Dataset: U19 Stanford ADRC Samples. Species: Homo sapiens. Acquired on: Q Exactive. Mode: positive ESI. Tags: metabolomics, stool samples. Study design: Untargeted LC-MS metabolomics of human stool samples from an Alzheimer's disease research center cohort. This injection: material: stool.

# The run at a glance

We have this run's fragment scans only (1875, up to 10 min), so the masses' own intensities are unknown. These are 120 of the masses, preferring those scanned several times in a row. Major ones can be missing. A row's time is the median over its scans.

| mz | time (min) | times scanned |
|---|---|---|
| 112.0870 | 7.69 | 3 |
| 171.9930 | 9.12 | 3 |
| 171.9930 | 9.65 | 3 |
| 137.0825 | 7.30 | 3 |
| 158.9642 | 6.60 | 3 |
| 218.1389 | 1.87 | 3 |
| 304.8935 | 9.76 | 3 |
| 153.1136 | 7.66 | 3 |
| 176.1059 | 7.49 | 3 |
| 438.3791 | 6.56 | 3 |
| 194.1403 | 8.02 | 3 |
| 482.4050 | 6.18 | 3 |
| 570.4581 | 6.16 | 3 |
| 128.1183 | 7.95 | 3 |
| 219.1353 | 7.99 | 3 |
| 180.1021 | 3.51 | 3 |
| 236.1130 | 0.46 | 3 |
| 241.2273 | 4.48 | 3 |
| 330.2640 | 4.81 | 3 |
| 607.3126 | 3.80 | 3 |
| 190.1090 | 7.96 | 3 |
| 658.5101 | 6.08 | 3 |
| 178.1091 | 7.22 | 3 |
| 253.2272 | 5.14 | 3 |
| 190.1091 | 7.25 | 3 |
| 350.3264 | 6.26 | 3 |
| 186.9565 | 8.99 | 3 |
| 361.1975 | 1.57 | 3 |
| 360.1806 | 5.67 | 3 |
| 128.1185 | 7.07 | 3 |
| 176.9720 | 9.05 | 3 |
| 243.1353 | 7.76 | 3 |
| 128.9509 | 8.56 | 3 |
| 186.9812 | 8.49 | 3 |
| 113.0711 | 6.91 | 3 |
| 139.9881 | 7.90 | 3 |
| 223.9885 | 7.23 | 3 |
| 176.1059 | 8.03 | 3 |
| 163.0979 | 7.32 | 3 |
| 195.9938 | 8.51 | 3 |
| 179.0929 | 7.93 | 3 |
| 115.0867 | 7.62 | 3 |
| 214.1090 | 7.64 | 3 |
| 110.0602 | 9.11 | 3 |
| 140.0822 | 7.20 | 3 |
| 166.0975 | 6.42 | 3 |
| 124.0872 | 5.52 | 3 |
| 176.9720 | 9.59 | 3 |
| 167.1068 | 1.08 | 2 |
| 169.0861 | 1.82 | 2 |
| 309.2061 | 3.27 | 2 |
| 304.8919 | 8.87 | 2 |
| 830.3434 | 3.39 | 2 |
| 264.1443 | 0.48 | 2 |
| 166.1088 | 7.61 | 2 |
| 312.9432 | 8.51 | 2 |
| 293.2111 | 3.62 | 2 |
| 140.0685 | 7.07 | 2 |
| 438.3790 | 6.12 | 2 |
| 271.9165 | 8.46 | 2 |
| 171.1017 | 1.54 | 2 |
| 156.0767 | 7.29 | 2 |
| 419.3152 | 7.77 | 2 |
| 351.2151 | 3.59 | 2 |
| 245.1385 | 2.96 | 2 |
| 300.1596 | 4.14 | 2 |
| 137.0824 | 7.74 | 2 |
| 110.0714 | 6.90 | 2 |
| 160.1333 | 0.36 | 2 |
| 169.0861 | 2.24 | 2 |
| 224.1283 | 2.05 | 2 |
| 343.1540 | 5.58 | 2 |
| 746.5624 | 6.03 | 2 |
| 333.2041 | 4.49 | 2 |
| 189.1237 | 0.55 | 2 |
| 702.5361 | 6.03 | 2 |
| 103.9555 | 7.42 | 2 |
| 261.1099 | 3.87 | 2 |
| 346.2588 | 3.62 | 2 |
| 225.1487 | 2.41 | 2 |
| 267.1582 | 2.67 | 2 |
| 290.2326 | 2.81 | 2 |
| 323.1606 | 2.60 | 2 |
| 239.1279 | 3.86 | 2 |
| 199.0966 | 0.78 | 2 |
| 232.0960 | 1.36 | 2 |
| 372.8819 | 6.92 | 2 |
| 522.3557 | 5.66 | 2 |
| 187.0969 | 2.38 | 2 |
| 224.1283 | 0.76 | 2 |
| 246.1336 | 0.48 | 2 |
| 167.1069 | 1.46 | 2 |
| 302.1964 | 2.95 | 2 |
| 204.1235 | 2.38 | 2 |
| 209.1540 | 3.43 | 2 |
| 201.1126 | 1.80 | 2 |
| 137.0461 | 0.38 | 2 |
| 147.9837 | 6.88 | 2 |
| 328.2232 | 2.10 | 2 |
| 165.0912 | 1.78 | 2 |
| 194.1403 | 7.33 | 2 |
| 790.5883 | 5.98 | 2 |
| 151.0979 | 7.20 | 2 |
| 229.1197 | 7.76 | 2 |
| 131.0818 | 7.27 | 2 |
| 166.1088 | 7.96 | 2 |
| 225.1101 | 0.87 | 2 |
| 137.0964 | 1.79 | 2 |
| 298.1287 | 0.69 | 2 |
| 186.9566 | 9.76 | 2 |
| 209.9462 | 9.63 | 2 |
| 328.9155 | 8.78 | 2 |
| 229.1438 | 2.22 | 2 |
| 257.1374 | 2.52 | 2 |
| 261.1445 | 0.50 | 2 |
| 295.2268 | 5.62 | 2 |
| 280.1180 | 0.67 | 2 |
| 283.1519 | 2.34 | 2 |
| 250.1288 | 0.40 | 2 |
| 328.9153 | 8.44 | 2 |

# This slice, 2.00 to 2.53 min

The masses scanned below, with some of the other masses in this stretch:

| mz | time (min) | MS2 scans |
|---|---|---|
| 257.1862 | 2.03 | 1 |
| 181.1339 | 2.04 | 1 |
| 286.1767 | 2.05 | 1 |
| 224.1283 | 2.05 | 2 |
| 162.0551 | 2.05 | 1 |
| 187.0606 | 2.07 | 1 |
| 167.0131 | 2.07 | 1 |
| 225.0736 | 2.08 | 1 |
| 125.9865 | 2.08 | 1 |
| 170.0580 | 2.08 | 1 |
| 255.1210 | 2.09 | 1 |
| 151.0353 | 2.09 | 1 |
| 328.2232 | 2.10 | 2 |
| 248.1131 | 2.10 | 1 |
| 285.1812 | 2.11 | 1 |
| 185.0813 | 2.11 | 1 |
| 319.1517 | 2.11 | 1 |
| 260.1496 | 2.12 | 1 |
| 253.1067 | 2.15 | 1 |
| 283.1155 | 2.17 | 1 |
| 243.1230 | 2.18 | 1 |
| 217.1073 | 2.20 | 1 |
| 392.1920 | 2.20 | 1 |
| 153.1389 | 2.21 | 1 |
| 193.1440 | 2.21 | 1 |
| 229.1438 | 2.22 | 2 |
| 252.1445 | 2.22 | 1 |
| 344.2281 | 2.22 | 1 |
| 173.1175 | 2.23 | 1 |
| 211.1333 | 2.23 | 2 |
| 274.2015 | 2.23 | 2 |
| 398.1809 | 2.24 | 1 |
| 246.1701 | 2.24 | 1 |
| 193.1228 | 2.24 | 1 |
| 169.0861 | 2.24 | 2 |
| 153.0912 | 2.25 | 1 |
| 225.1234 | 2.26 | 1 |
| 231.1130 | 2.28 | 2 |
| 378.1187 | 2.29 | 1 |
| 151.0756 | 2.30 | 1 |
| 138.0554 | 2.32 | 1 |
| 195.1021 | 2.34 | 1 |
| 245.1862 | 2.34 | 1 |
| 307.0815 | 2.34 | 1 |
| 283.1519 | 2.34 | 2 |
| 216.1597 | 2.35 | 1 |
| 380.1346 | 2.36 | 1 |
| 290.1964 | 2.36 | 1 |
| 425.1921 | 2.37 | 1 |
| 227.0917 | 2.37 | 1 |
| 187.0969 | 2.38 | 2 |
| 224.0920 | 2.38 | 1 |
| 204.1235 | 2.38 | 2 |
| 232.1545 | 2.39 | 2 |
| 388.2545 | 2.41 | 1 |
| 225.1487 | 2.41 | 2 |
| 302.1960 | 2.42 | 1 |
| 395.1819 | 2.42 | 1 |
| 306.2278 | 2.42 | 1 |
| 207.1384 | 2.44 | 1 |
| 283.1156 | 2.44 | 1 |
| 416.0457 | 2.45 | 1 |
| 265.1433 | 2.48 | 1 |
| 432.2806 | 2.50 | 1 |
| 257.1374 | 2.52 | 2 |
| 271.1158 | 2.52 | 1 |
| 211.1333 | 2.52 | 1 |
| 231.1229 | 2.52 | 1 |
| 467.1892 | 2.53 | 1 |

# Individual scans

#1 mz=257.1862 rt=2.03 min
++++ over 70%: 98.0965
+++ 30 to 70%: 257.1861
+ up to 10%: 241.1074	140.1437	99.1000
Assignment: Ion C13H25N2O3+, likely [M+H]+ of C13H24N2O3; structure open. Confidence 0.93.
Annotated peaks: 98.0965 C6H12N+ (C7H13NO3 lost); 257.1861 C13H25N2O3+ (precursor)

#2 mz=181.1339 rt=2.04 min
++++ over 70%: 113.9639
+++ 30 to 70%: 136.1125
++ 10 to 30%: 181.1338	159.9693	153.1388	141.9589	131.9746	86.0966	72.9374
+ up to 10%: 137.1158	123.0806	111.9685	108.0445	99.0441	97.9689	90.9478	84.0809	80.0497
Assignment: Ion C10H17N2O+, likely [M+H]+ of C10H16N2O; structure open. Much of the strong signal is not assigned to this ion.

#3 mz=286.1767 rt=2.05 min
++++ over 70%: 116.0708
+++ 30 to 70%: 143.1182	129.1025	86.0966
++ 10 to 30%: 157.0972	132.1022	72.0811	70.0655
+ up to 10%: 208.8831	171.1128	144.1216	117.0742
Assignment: [M+H]+ of C13H23N3O4; a weak lead is Gly-Ile-Pro, CCC(C)C(NC(=O)CN)C(=O)N1CCCC1C(=O)O or something close to it. Confidence 0.50.
Annotated peaks: 70.0655 C4H8N+; 72.0811 C4H10N+; 86.0966 C5H12N+; 116.0708 C5H10NO2+ (C8H14N2O2 lost); 129.1025 C6H13N2O+ (C7H11NO3 lost); 132.1022 C6H14NO2+ (C7H10N2O2 lost); 143.1182 C7H15N2O+ (C6H9NO3 lost); 157.0972 C7H13N2O2+ (C6H11NO2 lost); 171.1128 C8H15N2O2+ (C5H9NO2 lost)

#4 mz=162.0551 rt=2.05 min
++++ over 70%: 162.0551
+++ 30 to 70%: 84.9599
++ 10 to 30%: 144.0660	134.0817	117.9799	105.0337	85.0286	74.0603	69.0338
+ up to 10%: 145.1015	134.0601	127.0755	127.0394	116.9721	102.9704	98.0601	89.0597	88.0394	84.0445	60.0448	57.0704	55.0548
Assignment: Best ion formula, uncertain: C9H8NO2+.

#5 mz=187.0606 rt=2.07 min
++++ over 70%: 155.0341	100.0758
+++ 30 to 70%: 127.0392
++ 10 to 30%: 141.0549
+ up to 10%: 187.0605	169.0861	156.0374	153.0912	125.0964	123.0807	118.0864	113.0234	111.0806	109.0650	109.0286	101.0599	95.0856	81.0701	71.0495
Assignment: Ion C8H11O5+, likely [M+H]+ of C8H10O5; structure open. Confidence 0.76.
Annotated peaks: 71.0495 C4H7O+ (C4H4O4 lost); 81.0701 C6H9+ (C2H2O5 lost); 109.0286 C6H5O2+ (C2H6O3 lost); 109.0650 C7H9O+ (CH2O4 lost); 127.0392 C6H7O3+ (C2H4O2 lost); 141.0549 C7H9O3+ (CH2O2 lost); 155.0341 C7H7O4+ (CH4O lost); 187.0605 C8H11O5+ (precursor)
Possible structures for C8H10O5 [M+H]+ (probability): methyl 2-(3-methoxy-5-oxo-2H-furan-2-yl)acetate, COC(=O)CC1OC(=O)C=C1OC, p=0.33; methyl 2-(4-hydroxy-3-methyl-5-oxo-2H-furan-2-yl)acetate, COC(=O)CC1OC(=O)C(O)=C1C, p=0.04; methyl 3-(2,5-dioxooxolan-3-yl)propanoate, COC(=O)CCC1CC(=O)OC1=O, p=0.03; something else, p=0.60

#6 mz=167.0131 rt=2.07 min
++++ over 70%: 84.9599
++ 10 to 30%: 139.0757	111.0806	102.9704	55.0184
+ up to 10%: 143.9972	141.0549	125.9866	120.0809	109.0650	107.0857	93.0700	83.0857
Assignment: Reads as inorganic or metal-containing ion. A better scan would help confirm this. Confidence 0.78.

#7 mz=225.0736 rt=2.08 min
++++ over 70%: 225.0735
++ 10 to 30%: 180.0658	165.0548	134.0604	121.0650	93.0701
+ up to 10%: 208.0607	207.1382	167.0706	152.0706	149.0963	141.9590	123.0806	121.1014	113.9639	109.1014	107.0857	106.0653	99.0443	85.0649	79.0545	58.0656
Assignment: Ion C9H14NaO5+, likely [M+Na]+ of C9H14O5; structure open.

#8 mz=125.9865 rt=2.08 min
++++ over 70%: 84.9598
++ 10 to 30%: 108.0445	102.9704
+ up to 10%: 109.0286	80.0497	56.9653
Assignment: Likely calcium adduct ion: CaC3H4NO2+. Confidence 0.65.

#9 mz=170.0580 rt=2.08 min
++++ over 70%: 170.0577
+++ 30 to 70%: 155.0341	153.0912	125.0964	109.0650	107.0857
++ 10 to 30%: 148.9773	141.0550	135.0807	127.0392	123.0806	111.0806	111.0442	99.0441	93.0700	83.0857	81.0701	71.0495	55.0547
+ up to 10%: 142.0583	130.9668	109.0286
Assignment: By mass alone: 141.0550 C7H9O3+, 127.0392 C6H7O3+, 111.0442 C6H7O2+, 109.0650 C7H9O+, 109.0286 C6H5O2+, 93.0700 C7H9+, 71.0495 C4H7O+, 55.0547 C4H7+. Formula: undetermined. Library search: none.

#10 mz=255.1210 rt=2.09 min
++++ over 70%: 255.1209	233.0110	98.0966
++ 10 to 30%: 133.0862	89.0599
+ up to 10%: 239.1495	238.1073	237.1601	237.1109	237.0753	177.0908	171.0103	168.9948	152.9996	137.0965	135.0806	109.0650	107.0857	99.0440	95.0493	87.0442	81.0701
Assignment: Best ion formula, uncertain: C11H20NaO5+. This spectrum alone may not be enough to confirm it. Much of the strong signal is not assigned to this ion.

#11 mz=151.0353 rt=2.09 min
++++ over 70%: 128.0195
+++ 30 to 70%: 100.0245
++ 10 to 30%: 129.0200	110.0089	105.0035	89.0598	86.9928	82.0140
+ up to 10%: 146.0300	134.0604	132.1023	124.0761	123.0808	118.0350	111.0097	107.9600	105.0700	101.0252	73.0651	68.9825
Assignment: Likely magnesium adduct ion: MgC5H7N2O2+. Confidence 0.79.

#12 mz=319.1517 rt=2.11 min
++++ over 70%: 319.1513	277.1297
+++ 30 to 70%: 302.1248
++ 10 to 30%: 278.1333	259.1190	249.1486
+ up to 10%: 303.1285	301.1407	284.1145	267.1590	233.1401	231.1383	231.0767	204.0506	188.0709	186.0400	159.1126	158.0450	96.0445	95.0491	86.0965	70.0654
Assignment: Best ion formula, uncertain: C14H19N6O3+. A better scan would help confirm this. Confidence 0.75.
Annotated peaks: 70.0654 C4H8N+; 86.0965 C5H12N+; 95.0491 C6H7O+; 96.0445 C5H6NO+; 159.1126 C7H15N2O2+ (C7H4N4O lost); 188.0709 C11H10NO2+ (C3H9N5O lost); 231.0767 C12H11N2O3+ (C2H8N4 lost); 233.1401 C12H17N4O+ (C2H2N2O2 lost); 249.1486 C13H19N3O2+•; 259.1190 C13H15N4O2+ (CH4N2O lost); 277.1297 C13H17N4O3+ (CH2N2 lost); 284.1145 C14H14N5O2+ (H2O + NH3 lost); 301.1407 C14H17N6O2+ (H2O lost); 302.1248 C14H16N5O3+ (NH3 lost); 319.1513 C14H19N6O3+ (precursor)

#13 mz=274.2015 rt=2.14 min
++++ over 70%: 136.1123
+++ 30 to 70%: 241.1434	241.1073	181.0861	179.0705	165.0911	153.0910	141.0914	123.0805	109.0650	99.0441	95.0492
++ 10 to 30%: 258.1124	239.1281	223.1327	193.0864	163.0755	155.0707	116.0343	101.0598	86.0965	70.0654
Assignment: Best ion formula, uncertain: C14H28NO4+. Confidence 0.83.
Annotated peaks: 70.0654 C4H8N+; 86.0965 C5H12N+ (C9H16O4 lost); 95.0492 C6H7O+; 99.0441 C5H7O2+ (C9H21NO2 lost); 101.0598 C5H9O2+ (C9H19NO2 lost); 109.0650 C7H9O+; 116.0343 C4H6NO3+ (C10H22O lost); 123.0805 C8H11O+; 136.1123 C9H14N+; 141.0914 C8H13O2+ (C6H15NO2 lost)

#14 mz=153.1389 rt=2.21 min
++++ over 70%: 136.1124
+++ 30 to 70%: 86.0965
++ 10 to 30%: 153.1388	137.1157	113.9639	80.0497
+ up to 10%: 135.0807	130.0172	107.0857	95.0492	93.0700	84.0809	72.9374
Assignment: Ion formula C9H17N2+; adduct and structure open. Possibly formed in the source. Confidence 0.98.
Annotated peaks: 80.0497 C5H6N+ (C4H11N lost); 84.0809 C5H10N+ (C4H7N lost); 86.0965 C5H12N+ (C4H5N lost); 93.0700 C7H9+ (C2H8N2 lost); 136.1124 C9H14N+ (NH3 lost); 153.1388 C9H17N2+ (precursor)

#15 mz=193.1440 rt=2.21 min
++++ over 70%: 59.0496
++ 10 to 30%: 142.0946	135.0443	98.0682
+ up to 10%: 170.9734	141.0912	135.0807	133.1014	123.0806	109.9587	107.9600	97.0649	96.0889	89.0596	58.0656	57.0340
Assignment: Ion C9H21O4+, likely [M+H]+ of C9H20O4; structure open. Confidence 0.91. Class: Organooxygen compounds.
Annotated peaks: 57.0340 C3H5O+; 59.0496 C3H7O+ (C6H14O3 lost); 89.0596 C4H9O2+ (C5H12O2 lost); 97.0649 C6H9O+
Possible structures for C9H20O4 [M+H]+ (probability): 2-[2-(2-hydroxypropoxy)propoxy]propan-1-ol, CC(O)COC(C)COC(C)CO, p=0.34; 3-[3-(3-hydroxypropoxy)propoxy]propan-1-ol, OCCCOCCCOCCCO, p=0.28; 1-[2-(2-hydroxypropoxy)propoxy]propan-2-ol, CC(O)COCC(C)OCC(C)O, p=0.05; something else, p=0.33

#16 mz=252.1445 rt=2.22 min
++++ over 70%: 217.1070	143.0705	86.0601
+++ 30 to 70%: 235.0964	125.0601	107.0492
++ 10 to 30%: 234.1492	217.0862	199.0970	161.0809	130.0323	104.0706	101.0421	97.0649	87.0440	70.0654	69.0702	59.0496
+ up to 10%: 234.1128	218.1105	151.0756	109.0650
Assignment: Ion formula C10H22NO6+; adduct and structure open. Confidence 1.00.
Annotated peaks: 59.0496 C3H7O+ (C7H15NO5 lost); 69.0702 C5H9+ (C5H13NO6 lost); 87.0440 C4H7O2+ (C6H15NO4 lost); 97.0649 C6H9O+; 107.0492 C7H7O+; 109.0650 C7H9O+; 125.0601 C7H9O2+; 143.0705 C7H11O3+; 151.0756 C9H11O2+; 161.0809 C7H13O4+ (C3H9NO2 lost); 199.0970 C10H15O4+ (2 H2O + NH3 lost); 217.1070 C10H17O5+ (H2O + NH3 lost)

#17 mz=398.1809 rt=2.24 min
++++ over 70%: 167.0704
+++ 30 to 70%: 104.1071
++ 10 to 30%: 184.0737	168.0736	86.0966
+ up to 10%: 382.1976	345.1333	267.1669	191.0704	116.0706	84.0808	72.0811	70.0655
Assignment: Ion formula C19H28NO8+; adduct and structure open. Confidence 0.95.
Annotated peaks: 167.0704 C9H11O3+; 345.1333 C19H21O6+ (2 H2O + NH3 lost)

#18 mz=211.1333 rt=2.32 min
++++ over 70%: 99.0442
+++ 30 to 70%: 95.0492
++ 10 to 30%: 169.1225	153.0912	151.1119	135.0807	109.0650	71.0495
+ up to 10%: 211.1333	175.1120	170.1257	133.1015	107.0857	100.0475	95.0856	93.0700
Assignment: Ion formula C12H19O3+; adduct and structure open. Confidence 1.00.
Annotated peaks: 71.0495 C4H7O+ (C8H12O2 lost); 93.0700 C7H9+ (C5H10O3 lost); 95.0492 C6H7O+ (C6H12O2 lost); 99.0442 C5H7O2+ (C7H12O lost); 109.0650 C7H9O+ (C5H10O2 lost); 133.1015 C10H13+ (C2H6O3 lost); 135.0807 C9H11O+ (C3H8O2 lost); 151.1119 C10H15O+ (C2H4O2 lost); 153.0912 C9H13O2+ (C3H6O lost); 169.1225 C10H17O2+ (C2H2O lost); 211.1333 C12H19O3+ (precursor)

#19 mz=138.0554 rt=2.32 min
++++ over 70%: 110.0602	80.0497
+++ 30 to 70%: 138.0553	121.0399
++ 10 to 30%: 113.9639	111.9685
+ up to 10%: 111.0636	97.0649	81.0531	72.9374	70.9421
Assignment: Ion formula C7H8NO2+; adduct and structure open. Confidence 0.96.
Annotated peaks: 80.0497 C5H6N+ (C2H2O2 lost); 110.0602 C6H8NO+ (CO lost); 138.0553 C7H8NO2+ (precursor)

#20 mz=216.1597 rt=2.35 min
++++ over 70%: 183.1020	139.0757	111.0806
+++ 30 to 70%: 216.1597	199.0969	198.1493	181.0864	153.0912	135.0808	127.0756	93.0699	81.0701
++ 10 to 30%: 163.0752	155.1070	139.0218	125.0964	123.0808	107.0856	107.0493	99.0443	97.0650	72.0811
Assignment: Ion C11H22NO3+, likely [M+H]+ of C11H21NO3; structure open. Confidence 0.72.
Annotated peaks: 72.0811 C4H10N+ (C7H12O3 lost); 81.0701 C6H9+ (C5H13NO3 lost); 93.0699 C7H9+; 97.0650 C6H9O+ (C5H13NO2 lost); 99.0443 C5H7O2+ (C6H15NO lost); 107.0493 C7H7O+; 107.0856 C8H11+; 111.0806 C7H11O+ (C4H11NO2 lost); 123.0808 C8H11O+; 125.0964 C8H13O+ (C3H9NO2 lost); 127.0756 C7H11O2+ (C4H11NO lost); 135.0808 C9H11O+; 139.0757 C8H11O2+; 153.0912 C9H13O2+; 155.1070 C9H15O2+ (C2H7NO lost); 198.1493 C11H20NO2+ (H2O lost); 216.1597 C11H22NO3+ (precursor)

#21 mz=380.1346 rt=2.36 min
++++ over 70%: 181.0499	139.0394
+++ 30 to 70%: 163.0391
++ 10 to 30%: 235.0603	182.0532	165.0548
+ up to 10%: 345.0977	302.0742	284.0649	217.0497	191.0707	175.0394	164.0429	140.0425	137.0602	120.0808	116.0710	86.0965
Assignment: Ion C18H22NO8+, likely [M+NH4]+ of C18H18O8; structure open. Confidence 0.96.
Annotated peaks: 139.0394 C7H7O3+; 163.0391 C9H7O3+; 165.0548 C9H9O3+; 175.0394 C10H7O3+; 181.0499 C9H9O4+ (C9H13NO4 lost); 191.0707 C11H11O3+ (C7H11NO5 lost); 217.0497 C12H9O4+ (C6H13NO4 lost); 235.0603 C12H11O5+ (C6H11NO3 lost)

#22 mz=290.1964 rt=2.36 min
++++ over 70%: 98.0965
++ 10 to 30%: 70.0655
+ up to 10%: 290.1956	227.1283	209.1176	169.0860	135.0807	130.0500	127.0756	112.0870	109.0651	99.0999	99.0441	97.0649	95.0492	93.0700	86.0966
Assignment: Best ion formula, uncertain: C14H28NO5+. Confidence 0.63.
Annotated peaks: 70.0655 C4H8N+; 98.0965 C6H12N+ (C8H16O5 lost); 130.0500 C5H8NO3+ (C9H20O2 lost); 290.1956 C14H28NO5+ (precursor)

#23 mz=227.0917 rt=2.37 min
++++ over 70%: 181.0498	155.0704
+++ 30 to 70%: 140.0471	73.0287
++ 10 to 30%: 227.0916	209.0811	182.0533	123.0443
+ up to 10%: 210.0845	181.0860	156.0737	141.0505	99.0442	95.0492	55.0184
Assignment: Ion C11H15O5+, likely [M+H]+ of C11H14O5; structure open. Confidence 1.00. Class: Organooxygen compounds.
Annotated peaks: 55.0184 C3H3O+ (C8H12O4 lost); 73.0287 C3H5O2+ (C8H10O3 lost); 95.0492 C6H7O+ (C5H8O4 lost); 123.0443 C7H7O2+ (C4H8O3 lost); 140.0471 C7H8O3+•; 155.0704 C8H11O3+ (C3H4O2 lost); 181.0498 C9H9O4+ (C2H6O lost); 209.0811 C11H13O4+ (H2O lost); 227.0916 C11H15O5+ (precursor)
Possible structures for C11H14O5 [M+H]+ (probability): COc1cc(C(=O)CCO)cc(OC)c1O, p=0.44; COc1cc(C(=O)CCO)cc(CO)c1O, p=0.03; something else, p=0.53

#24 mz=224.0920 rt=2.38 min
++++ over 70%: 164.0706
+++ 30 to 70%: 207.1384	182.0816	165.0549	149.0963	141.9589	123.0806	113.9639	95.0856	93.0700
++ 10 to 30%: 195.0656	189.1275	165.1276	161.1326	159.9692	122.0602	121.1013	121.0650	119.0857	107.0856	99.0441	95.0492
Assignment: Ion C11H14NO4+, likely [M+H]+ of C11H13NO4; structure open. Confidence 0.92.
Annotated peaks: 93.0700 C7H9+ (C4H5NO4 lost); 95.0492 C6H7O+ (C5H7NO3 lost); 95.0856 C7H11+ (C4H3NO4 lost); 99.0441 C5H7O2+ (C6H7NO2 lost); 107.0856 C8H11+ (C3H3NO4 lost); 119.0857 C9H11+ (C2H3NO4 lost); 121.0650 C8H9O+ (C3H5NO3 lost); 121.1013 C9H13+ (C2HNO4 lost); 122.0602 C7H8NO+ (C4H6O3 lost); 123.0806 C8H11O+ (C3H3NO3 lost); 149.0963 C10H13O+ (CHNO3 lost); 164.0706 C9H10NO2+ (C2H4O2 lost); 165.0549 C9H9O3+ (C2H5NO lost); 182.0816 C9H12NO3+ (C2H2O lost); 195.0656 C10H11O4+ (CH3N lost)

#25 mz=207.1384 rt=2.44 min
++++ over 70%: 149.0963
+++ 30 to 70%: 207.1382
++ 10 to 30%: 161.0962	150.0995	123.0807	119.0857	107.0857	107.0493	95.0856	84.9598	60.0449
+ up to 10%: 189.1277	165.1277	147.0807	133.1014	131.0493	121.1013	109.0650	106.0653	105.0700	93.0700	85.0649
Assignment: Ion formula C13H19O2+; adduct and structure open. Confidence 1.00.
Annotated peaks: 85.0649 C5H9O+ (C8H10O lost); 93.0700 C7H9+ (C6H10O2 lost); 95.0856 C7H11+ (C6H8O2 lost); 105.0700 C8H9+ (C5H10O2 lost); 107.0493 C7H7O+ (C6H12O lost); 107.0857 C8H11+ (C5H8O2 lost); 109.0650 C7H9O+ (C6H10O lost); 119.0857 C9H11+ (C4H8O2 lost); 121.1013 C9H13+ (C4H6O2 lost); 123.0807 C8H11O+ (C5H8O lost); 133.1014 C10H13+ (C3H6O2 lost); 147.0807 C10H11O+ (C3H8O lost); 149.0963 C10H13O+ (C3H6O lost); 161.0962 C11H13O+ (C2H6O lost); 165.1277 C11H17O+ (C2H2O lost); 189.1277 C13H17O+ (H2O lost); 207.1382 C13H19O2+ (precursor)

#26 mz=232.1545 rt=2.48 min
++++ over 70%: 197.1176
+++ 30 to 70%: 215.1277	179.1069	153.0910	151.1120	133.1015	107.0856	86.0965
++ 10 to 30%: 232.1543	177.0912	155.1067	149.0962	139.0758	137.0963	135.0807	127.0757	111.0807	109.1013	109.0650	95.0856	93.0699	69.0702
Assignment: Ion formula C11H22NO4+; adduct and structure open. Confidence 1.00.
Annotated peaks: 69.0702 C5H9+ (C6H13NO4 lost); 93.0699 C7H9+; 95.0856 C7H11+ (C4H11NO4 lost); 107.0856 C8H11+; 109.0650 C7H9O+; 109.1013 C8H13+ (C3H9NO4 lost); 111.0807 C7H11O+ (C4H11NO3 lost); 127.0757 C7H11O2+ (C4H11NO2 lost); 133.1015 C10H13+; 135.0807 C9H11O+; 137.0963 C9H13O+; 139.0758 C8H11O2+; 149.0962 C10H13O+; 151.1120 C10H15O+; 153.0910 C9H13O2+; 155.1067 C9H15O2+ (C2H7NO2 lost); 179.1069 C11H15O2+ (2 H2O + NH3 lost); 197.1176 C11H17O3+ (H2O + NH3 lost); 215.1277 C11H19O4+ (NH3 lost); 232.1543 C11H22NO4+ (precursor)

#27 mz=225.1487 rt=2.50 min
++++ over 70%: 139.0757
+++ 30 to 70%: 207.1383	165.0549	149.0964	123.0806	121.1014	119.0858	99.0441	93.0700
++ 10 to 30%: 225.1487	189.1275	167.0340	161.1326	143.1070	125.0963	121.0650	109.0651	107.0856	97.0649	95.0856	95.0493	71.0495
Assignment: Ion formula C13H21O3+; adduct and structure open. Confidence 1.00.
Annotated peaks: 71.0495 C4H7O+ (C9H14O2 lost); 93.0700 C7H9+ (C6H12O3 lost); 95.0493 C6H7O+ (C7H14O2 lost); 95.0856 C7H11+ (C6H10O3 lost); 97.0649 C6H9O+ (C7H12O2 lost); 99.0441 C5H7O2+ (C8H14O lost); 107.0856 C8H11+ (C5H10O3 lost); 109.0651 C7H9O+ (C6H12O2 lost); 119.0858 C9H11+ (C4H10O3 lost); 121.0650 C8H9O+ (C5H12O2 lost); 121.1014 C9H13+ (C4H8O3 lost); 123.0806 C8H11O+ (C5H10O2 lost); 125.0963 C8H13O+ (C5H8O2 lost); 139.0757 C8H11O2+ (C5H10O lost); 143.1070 C8H15O2+ (C5H6O lost); 149.0964 C10H13O+ (C3H8O2 lost); 161.1326 C12H17+ (CH2O2 + H2O lost); 189.1275 C13H17O+ (2 H2O lost); 207.1383 C13H19O2+ (H2O lost); 225.1487 C13H21O3+ (precursor)

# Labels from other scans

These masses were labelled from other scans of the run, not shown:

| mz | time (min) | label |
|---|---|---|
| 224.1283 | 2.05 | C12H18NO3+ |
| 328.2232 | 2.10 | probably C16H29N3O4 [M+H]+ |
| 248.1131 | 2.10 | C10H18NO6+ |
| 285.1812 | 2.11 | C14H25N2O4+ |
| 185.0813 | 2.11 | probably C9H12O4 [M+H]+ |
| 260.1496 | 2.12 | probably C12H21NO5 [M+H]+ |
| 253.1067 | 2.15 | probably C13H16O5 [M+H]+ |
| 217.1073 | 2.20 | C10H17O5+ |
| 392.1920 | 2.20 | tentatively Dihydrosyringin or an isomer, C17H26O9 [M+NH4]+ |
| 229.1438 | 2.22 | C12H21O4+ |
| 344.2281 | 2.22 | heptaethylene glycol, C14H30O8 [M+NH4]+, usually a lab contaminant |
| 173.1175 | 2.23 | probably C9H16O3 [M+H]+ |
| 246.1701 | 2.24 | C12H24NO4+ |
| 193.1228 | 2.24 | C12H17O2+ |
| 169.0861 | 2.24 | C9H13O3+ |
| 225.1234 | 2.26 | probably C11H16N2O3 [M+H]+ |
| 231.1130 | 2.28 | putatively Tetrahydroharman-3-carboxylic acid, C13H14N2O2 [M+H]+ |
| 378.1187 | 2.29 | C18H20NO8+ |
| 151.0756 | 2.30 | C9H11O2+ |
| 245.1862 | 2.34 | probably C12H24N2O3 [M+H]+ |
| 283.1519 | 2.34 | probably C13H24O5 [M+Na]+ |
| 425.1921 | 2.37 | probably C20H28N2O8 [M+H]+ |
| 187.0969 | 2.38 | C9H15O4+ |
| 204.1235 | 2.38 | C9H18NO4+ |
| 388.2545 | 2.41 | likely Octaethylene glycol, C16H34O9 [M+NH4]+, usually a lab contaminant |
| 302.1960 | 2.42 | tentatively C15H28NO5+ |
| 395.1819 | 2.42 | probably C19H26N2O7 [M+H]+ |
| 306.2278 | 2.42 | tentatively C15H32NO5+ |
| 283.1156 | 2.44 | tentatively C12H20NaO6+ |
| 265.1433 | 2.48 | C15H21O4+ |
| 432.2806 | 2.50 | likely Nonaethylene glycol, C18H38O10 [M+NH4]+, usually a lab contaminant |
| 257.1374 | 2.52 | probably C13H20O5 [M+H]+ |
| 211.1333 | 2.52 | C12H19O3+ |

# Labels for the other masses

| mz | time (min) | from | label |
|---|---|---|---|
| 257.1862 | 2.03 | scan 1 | probably C13H24N2O3 [M+H]+ |
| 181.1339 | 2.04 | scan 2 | probably C10H16N2O [M+H]+ (the spectrum may be mixed) |
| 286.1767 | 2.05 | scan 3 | tentatively Gly-Ile-Pro or an isomer, C13H23N3O4 [M+H]+ |
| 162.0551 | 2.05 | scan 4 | tentatively C9H8NO2+ |
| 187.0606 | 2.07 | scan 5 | probably C8H10O5 [M+H]+ |
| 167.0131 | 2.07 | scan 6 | probably an inorganic or metal-containing ion |
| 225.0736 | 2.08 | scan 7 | probably C9H14O5 [M+Na]+ |
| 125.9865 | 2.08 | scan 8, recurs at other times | probably a calcium adduct ion (perhaps background, or a peak's tail) |
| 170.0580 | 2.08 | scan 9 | unknown |
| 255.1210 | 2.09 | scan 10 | tentatively C11H20NaO5+ (the spectrum may be mixed) |
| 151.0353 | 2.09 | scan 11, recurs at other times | probably a magnesium adduct ion (perhaps background, or a peak's tail) |
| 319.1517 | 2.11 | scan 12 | tentatively C14H19N6O3+ |
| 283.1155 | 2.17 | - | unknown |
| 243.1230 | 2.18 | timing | probably [M+H-NH3]+ of the molecule that gives 260.1496 (C12H21NO5) |
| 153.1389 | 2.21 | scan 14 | C9H17N2+ |
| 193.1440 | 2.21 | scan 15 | probably C9H20O4 [M+H]+ |
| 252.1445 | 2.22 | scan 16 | C10H22NO6+ |
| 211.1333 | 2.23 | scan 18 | C12H19O3+ |
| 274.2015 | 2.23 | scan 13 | tentatively C14H28NO4+ |
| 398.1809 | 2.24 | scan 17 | C19H28NO8+ |
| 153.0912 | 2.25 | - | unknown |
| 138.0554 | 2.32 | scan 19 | C7H8NO2+ |
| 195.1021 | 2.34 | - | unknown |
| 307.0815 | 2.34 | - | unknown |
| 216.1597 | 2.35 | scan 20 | probably C11H21NO3 [M+H]+ |
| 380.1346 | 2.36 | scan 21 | probably C18H18O8 [M+NH4]+ |
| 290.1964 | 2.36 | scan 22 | tentatively C14H28NO5+ |
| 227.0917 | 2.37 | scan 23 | probably C11H14O5 [M+H]+ |
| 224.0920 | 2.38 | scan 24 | probably C11H13NO4 [M+H]+ |
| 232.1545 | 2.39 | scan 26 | C11H22NO4+ |
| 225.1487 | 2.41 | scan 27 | C13H21O3+ |
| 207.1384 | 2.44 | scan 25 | C13H19O2+ |
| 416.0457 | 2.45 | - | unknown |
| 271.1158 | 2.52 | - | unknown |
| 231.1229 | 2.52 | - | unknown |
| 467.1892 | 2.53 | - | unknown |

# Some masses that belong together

- At 2.12 min, 2 masses probably come from one molecule, C12H21NO5: 260.1496 [M+H]+ and 243.1230 [M+H-NH3]+.